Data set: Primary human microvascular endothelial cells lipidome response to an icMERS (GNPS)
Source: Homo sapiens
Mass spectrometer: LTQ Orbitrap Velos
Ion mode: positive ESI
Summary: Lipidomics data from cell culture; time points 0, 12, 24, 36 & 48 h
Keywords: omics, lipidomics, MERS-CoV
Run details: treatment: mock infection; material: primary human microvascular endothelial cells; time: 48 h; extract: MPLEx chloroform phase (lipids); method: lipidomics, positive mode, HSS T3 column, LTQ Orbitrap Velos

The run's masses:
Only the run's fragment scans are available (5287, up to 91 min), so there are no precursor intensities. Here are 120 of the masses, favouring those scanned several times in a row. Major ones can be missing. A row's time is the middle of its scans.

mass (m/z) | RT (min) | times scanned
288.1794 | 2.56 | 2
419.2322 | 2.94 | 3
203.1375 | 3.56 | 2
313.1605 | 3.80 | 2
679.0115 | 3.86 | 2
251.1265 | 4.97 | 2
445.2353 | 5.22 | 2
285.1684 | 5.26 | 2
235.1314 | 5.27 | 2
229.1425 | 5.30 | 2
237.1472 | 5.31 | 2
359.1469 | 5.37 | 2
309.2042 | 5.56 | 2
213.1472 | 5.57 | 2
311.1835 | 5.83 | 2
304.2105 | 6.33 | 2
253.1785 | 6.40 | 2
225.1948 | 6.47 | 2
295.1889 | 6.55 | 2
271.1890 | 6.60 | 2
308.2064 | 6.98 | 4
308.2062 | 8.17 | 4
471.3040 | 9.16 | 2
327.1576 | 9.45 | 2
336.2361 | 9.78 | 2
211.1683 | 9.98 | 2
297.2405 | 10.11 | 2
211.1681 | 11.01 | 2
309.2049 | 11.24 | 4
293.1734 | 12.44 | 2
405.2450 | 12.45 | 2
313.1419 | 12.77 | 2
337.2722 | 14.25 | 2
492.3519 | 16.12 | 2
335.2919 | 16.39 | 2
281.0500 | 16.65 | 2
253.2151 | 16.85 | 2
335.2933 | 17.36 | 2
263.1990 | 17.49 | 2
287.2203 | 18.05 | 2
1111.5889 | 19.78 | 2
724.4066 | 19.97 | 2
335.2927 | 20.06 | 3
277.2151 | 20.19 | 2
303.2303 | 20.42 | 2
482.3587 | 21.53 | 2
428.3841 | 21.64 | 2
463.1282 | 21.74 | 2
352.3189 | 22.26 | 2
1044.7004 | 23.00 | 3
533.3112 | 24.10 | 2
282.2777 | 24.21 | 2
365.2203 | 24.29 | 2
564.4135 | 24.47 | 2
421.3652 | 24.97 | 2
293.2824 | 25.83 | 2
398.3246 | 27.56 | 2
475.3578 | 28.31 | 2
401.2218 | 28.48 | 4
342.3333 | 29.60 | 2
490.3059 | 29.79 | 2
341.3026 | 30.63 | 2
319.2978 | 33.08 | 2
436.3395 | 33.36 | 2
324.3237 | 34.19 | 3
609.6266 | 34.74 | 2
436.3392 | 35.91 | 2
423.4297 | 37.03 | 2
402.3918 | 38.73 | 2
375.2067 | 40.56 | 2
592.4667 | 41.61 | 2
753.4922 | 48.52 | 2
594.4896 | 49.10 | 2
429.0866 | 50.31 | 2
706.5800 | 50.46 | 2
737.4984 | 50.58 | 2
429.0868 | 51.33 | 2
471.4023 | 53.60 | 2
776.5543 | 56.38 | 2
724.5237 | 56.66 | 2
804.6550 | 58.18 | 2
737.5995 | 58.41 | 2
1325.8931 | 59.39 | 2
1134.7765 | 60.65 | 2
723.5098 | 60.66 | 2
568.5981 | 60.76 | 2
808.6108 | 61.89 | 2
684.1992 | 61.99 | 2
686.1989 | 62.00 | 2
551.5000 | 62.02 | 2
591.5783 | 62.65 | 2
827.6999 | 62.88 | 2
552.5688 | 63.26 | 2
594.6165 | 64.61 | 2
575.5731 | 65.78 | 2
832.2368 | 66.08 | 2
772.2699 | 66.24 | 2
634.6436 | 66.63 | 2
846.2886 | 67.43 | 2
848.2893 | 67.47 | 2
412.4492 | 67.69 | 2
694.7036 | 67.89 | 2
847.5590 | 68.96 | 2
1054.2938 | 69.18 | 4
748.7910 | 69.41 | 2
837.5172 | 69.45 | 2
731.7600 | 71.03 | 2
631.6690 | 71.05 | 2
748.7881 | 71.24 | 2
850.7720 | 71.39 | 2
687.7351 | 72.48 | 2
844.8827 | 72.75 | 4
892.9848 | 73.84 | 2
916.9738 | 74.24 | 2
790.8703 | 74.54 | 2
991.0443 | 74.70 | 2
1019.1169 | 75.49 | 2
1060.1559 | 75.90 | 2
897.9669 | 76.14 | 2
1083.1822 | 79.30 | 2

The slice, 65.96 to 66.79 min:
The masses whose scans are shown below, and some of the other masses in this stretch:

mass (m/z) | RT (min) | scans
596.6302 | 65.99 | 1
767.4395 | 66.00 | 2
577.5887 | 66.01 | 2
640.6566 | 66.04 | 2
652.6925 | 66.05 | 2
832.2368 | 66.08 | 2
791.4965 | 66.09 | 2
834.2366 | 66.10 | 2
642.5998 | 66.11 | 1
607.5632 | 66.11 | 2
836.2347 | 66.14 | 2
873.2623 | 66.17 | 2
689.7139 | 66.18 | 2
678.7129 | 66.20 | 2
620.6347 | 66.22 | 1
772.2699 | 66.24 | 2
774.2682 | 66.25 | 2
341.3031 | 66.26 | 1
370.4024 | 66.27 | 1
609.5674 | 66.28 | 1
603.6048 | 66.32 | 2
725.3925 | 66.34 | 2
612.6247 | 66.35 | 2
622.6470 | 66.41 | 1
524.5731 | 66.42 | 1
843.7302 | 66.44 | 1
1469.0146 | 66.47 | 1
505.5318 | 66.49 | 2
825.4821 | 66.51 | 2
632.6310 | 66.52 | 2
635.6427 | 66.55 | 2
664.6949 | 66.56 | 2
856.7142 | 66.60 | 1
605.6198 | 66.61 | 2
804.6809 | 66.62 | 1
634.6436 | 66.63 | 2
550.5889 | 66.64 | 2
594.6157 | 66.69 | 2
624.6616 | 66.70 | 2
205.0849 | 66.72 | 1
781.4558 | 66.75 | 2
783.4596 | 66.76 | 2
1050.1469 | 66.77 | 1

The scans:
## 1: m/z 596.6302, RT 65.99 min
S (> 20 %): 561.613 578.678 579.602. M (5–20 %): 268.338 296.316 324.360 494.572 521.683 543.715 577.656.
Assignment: Best ion formula, uncertain: C39H82NO2+.

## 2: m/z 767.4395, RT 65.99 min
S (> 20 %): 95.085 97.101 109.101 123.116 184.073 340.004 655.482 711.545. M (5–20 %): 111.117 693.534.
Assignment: By mass alone: 123.116 C9H15+, 111.117 C8H15+, 109.101 C8H13+, 97.101 C7H13+, 95.085 C7H11+. No confident formula. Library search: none.

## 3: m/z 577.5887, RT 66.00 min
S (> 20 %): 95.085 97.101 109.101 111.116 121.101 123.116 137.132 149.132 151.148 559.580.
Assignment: Likely formula C39H76O2 ([M+H]+, ion C39H77O2+).
Annotated peaks: 559.580: C39H75O+ loss of H2O; 151.148: C11H19+; 149.132: C11H17+; 137.132: C10H17+; 123.116: C9H15+; 121.101: C9H13+; 111.116: C8H15+; 109.101: C8H13+; 97.101: C7H13+; 95.085: C7H11+

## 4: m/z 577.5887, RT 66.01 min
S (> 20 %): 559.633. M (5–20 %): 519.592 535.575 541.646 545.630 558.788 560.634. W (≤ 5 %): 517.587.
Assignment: Best ion formula, uncertain: C39H77O2+. A better scan would help confirm this.

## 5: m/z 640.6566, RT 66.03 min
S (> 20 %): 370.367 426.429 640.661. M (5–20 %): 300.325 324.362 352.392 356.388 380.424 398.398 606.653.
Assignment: Best ion formula, uncertain: C41H86NO3+.
Annotated peaks: 640.661: C41H86NO3+ precursor; 426.429: C27H56NO2+; 398.398: C25H52NO2+; 380.424: C26H54N+; 370.367: C23H48NO2+; 356.388: C23H50NO+; 352.392: C24H50N+; 324.362: C22H46N+; 300.325: C19H42NO+

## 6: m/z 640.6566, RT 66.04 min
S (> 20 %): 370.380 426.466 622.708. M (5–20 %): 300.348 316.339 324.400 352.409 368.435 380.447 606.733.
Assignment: Best ion formula, uncertain: C41H86NO3+.
Annotated peaks: 426.466: C28H60NO+

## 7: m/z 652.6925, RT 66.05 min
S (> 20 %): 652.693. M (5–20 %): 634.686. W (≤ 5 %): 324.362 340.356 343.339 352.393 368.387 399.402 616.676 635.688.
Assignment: Tentative formulas, best first: C43H90NO2+ 0.86. Assuming C43H90NO2+: assigned product ions: 634.686 C43H88NO+, 368.387 C24H50NO+, 352.393 C24H50N+, 340.356 C22H46NO+, 324.362 C22H46N+. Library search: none.

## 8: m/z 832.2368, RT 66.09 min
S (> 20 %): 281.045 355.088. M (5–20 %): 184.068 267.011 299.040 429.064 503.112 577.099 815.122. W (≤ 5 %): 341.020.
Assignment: Reads as siloxane background ion. A better scan would help confirm this.

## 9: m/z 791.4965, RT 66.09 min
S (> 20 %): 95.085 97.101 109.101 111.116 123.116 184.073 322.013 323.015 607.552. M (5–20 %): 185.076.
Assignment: By mass alone: 123.116 C9H15+, 111.116 C8H15+, 109.101 C8H13+, 97.101 C7H13+, 95.085 C7H11+. No confident formula. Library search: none.

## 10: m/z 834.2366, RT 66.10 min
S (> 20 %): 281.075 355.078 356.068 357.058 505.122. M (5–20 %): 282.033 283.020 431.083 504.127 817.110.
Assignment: Reads as siloxane background ion. A better scan would help confirm this.

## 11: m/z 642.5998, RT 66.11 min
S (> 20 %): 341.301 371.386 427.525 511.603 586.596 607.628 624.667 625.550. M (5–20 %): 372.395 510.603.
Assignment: Best ion formula, uncertain: C39H80NO5+.

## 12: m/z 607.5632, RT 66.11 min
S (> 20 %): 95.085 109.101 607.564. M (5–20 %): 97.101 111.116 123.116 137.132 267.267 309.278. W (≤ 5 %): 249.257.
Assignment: The ion is C39H75O4+. Likely class: Glycerolipids.
Annotated peaks: 607.564: C39H75O4+ precursor; 309.278: C20H37O2+; 267.267: C18H35O+; 249.257: C18H33+; 137.132: C10H17+; 123.116: C9H15+; 111.116: C8H15+; 109.101: C8H13+; 97.101: C7H13+; 95.085: C7H11+

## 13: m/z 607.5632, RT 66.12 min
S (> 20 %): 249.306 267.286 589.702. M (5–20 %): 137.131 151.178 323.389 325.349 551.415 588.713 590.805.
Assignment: Best ion formula, uncertain: C39H75O4+. A better scan would help confirm this.

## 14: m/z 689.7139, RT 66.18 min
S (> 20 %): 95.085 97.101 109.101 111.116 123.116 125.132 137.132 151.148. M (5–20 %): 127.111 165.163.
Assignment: By mass alone: 165.163 C12H21+, 151.148 C11H19+, 137.132 C10H17+, 127.111 C8H15O+, 125.132 C9H17+, 123.116 C9H15+, 111.116 C8H15+, 109.101 C8H13+, 97.101 C7H13+, 95.085 C7H11+. No confident formula. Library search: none.

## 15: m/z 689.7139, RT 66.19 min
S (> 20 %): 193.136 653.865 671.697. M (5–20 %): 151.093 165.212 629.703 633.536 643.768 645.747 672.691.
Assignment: Reads as inorganic or metal-containing ion.

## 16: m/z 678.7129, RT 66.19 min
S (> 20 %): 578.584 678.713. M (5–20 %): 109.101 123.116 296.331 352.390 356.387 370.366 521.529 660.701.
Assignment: By mass alone: 123.116 C9H15+, 109.101 C8H13+. No confident formula. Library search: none.

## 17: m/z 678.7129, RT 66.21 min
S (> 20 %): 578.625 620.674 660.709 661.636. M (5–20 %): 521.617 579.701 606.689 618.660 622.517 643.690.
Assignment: Reads as inorganic or metal-containing ion.

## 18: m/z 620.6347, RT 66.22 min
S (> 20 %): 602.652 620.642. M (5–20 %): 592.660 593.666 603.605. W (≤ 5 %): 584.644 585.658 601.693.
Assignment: Reads as inorganic or metal-containing ion.

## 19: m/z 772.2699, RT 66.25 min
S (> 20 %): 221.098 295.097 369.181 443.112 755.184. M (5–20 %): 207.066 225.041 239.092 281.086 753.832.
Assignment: Reads as siloxane background ion. A better scan would help confirm this.

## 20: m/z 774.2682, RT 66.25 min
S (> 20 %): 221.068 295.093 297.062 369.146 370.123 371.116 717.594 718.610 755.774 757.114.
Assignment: Reads as siloxane background ion. A better scan would help confirm this.

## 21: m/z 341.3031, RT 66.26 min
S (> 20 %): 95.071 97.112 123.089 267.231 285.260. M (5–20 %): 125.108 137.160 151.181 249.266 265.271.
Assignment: Best ion formula, uncertain: C21H41O3+. A better scan would help confirm this.

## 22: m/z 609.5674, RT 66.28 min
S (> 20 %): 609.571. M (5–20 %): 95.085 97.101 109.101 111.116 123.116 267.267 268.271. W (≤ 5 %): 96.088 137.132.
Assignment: By mass alone: 137.132 C10H17+, 123.116 C9H15+, 111.116 C8H15+, 109.101 C8H13+, 97.101 C7H13+, 95.085 C7H11+. No confident formula. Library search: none.

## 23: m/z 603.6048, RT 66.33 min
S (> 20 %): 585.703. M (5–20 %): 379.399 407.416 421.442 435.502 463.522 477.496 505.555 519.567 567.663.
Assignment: Best ion formula, uncertain: C41H79O2+. Another ion of the same compound would help confirm this. Some main peaks are unassigned, so the spectrum may be mixed.

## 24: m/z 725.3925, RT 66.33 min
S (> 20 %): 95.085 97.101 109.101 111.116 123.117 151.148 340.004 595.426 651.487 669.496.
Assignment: By mass alone: 151.148 C11H19+, 123.117 C9H15+, 111.116 C8H15+, 109.101 C8H13+, 97.101 C7H13+, 95.085 C7H11+. No confident formula. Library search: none.

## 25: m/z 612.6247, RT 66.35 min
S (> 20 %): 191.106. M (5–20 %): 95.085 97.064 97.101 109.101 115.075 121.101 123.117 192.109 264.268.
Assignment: Tentative formulas, best first: C39H82NO3+ 0.57. Assuming C39H82NO3+: fragments: 264.268 C18H34N+, 123.117 C9H15+, 121.101 C9H13+, 115.075 C6H11O2+, 109.101 C8H13+, 97.101 C7H13+, 97.064 C6H9O+, 95.085 C7H11+. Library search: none.

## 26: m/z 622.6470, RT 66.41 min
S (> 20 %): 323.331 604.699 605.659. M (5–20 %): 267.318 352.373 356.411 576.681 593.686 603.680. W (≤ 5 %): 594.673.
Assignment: Best ion formula, uncertain: C41H84NO2+.

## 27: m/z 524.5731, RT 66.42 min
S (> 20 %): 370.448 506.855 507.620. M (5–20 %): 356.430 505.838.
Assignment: Best ion formula, uncertain: C35H74NO+. A better scan would help confirm this.

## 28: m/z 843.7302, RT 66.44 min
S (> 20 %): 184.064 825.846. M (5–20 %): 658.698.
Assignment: A weak lead: SM 44:1;O2, C49H99N2O6P, [M+H]+. A better scan would help confirm this.

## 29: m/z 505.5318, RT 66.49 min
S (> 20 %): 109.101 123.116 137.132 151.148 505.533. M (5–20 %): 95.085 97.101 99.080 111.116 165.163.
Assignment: Likely formula C35H68O ([M+H]+, ion C35H69O+).
Structure candidates for C35H68O [M+H]+, most likely first: pentatriacont-26-en-2-one, CCCCCCCCC=CCCCCCCCCCCCCCCCCCCCCCCCC(C)=O: 0.07; pentatriacont-9-en-18-one, CCCCCCCCC=CCCCCCCCC(=O)CCCCCCCCCCCCCCCCC: 0.06; none of these: 0.87
Annotated peaks: 505.533: C35H69O+ precursor; 165.163: C12H21+; 151.148: C11H19+; 137.132: C10H17+; 123.116: C9H15+; 111.116: C8H15+; 109.101: C8H13+; 99.080: C6H11O+; 97.101: C7H13+; 95.085: C7H11+

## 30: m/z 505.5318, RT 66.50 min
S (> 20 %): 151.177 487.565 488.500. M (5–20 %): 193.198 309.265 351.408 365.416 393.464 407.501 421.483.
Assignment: The ion is C35H69O+. A better scan would help confirm this.

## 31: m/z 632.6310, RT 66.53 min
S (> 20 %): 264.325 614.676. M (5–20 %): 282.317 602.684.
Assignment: The ion is C42H82NO2+. A better scan would help confirm this. Some main peaks are unassigned, so the spectrum may be mixed.

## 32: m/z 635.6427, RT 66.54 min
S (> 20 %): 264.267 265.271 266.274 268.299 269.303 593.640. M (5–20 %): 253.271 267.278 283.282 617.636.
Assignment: No confident formula. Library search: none.

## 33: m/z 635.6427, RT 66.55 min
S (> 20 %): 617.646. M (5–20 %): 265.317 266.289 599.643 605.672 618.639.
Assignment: Reads as inorganic or metal-containing ion.

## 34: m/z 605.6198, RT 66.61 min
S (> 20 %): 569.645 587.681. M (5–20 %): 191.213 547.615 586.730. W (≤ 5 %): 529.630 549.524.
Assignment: Reads as inorganic or metal-containing ion.

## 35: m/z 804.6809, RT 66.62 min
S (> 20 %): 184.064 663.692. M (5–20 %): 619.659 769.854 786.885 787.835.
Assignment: Best ion formula, uncertain: C46H95NO7P+. A better scan would help confirm this.

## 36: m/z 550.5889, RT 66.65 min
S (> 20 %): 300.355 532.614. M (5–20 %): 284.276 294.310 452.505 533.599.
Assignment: The ion is C37H76NO+. A better scan would help confirm this.

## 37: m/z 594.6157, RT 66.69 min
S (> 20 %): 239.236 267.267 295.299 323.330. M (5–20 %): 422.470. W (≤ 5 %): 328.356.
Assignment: Tentative formulas, best first: C39H80NO2+ 0.87. Top candidate: [M+H]+ of C39H79NO2. Assuming C39H80NO2+: assigned ions: 422.470 C29H60N+, 328.356 C21H46NO+, 323.330 C22H43O+, 295.299 C20H39O+, 267.267 C18H35O+, 239.236 C16H31O+. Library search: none.

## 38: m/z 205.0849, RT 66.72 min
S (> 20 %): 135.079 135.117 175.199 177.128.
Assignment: Best ion formula, uncertain: C12H13O3+. A better scan would help confirm this.

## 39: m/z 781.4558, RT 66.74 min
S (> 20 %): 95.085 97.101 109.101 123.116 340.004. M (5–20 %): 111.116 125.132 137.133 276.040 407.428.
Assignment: By mass alone: 125.132 C9H17+, 123.116 C9H15+, 111.116 C8H15+, 109.101 C8H13+, 97.101 C7H13+, 95.085 C7H11+. No confident formula. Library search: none.

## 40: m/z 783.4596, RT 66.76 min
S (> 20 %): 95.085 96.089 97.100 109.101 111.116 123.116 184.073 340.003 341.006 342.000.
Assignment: By mass alone: 123.116 C9H15+, 111.116 C8H15+, 109.101 C8H13+, 97.100 C7H13+, 95.085 C7H11+. No confident formula. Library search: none.

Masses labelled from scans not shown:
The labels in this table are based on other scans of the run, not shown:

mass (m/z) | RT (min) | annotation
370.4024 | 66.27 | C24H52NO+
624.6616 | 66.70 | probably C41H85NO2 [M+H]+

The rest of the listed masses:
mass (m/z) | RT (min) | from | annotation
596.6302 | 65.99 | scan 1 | tentatively C39H82NO2+
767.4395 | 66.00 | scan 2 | unlabelled
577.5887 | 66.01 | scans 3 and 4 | probably C39H76O2 [M+H]+
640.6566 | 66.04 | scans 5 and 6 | tentatively C41H86NO3+
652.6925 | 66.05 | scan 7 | unlabelled
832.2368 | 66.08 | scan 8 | probably a siloxane background ion
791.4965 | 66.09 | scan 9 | unlabelled
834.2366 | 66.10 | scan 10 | probably a siloxane background ion
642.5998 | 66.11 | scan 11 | tentatively C39H80NO5+
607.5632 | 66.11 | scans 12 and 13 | C39H75O4+
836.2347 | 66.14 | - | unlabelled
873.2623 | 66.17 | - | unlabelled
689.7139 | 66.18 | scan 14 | unlabelled
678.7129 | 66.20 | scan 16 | unlabelled
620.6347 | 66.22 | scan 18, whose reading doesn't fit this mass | unlabelled
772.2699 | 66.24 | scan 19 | probably a siloxane background ion
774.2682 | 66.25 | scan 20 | probably a siloxane background ion
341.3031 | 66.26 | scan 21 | tentatively C21H41O3+
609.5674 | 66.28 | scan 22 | unlabelled
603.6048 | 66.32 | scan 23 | tentatively C41H79O2+ (the spectrum may be mixed)
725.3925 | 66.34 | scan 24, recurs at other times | unlabelled (perhaps background, or a peak's tail)
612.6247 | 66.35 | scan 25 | unlabelled
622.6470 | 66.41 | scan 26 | tentatively C41H84NO2+
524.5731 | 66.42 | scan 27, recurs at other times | tentatively C35H74NO+ (perhaps background, or a peak's tail)
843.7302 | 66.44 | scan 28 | tentatively SM 44:1;O2, C49H99N2O6P [M+H]+
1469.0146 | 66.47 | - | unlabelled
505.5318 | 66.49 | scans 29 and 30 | probably C35H68O [M+H]+
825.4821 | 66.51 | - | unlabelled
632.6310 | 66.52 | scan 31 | probably C42H82NO2+ (the spectrum may be mixed)
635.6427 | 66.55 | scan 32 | unlabelled
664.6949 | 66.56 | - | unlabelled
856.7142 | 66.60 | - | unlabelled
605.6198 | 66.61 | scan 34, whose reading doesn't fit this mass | unlabelled
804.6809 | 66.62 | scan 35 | tentatively C46H95NO7P+
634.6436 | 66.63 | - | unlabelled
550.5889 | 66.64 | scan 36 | probably C37H76NO+
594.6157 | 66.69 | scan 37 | unlabelled
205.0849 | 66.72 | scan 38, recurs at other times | tentatively C12H13O3+ (perhaps background, or a peak's tail)
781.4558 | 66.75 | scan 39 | unlabelled
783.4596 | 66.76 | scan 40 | unlabelled
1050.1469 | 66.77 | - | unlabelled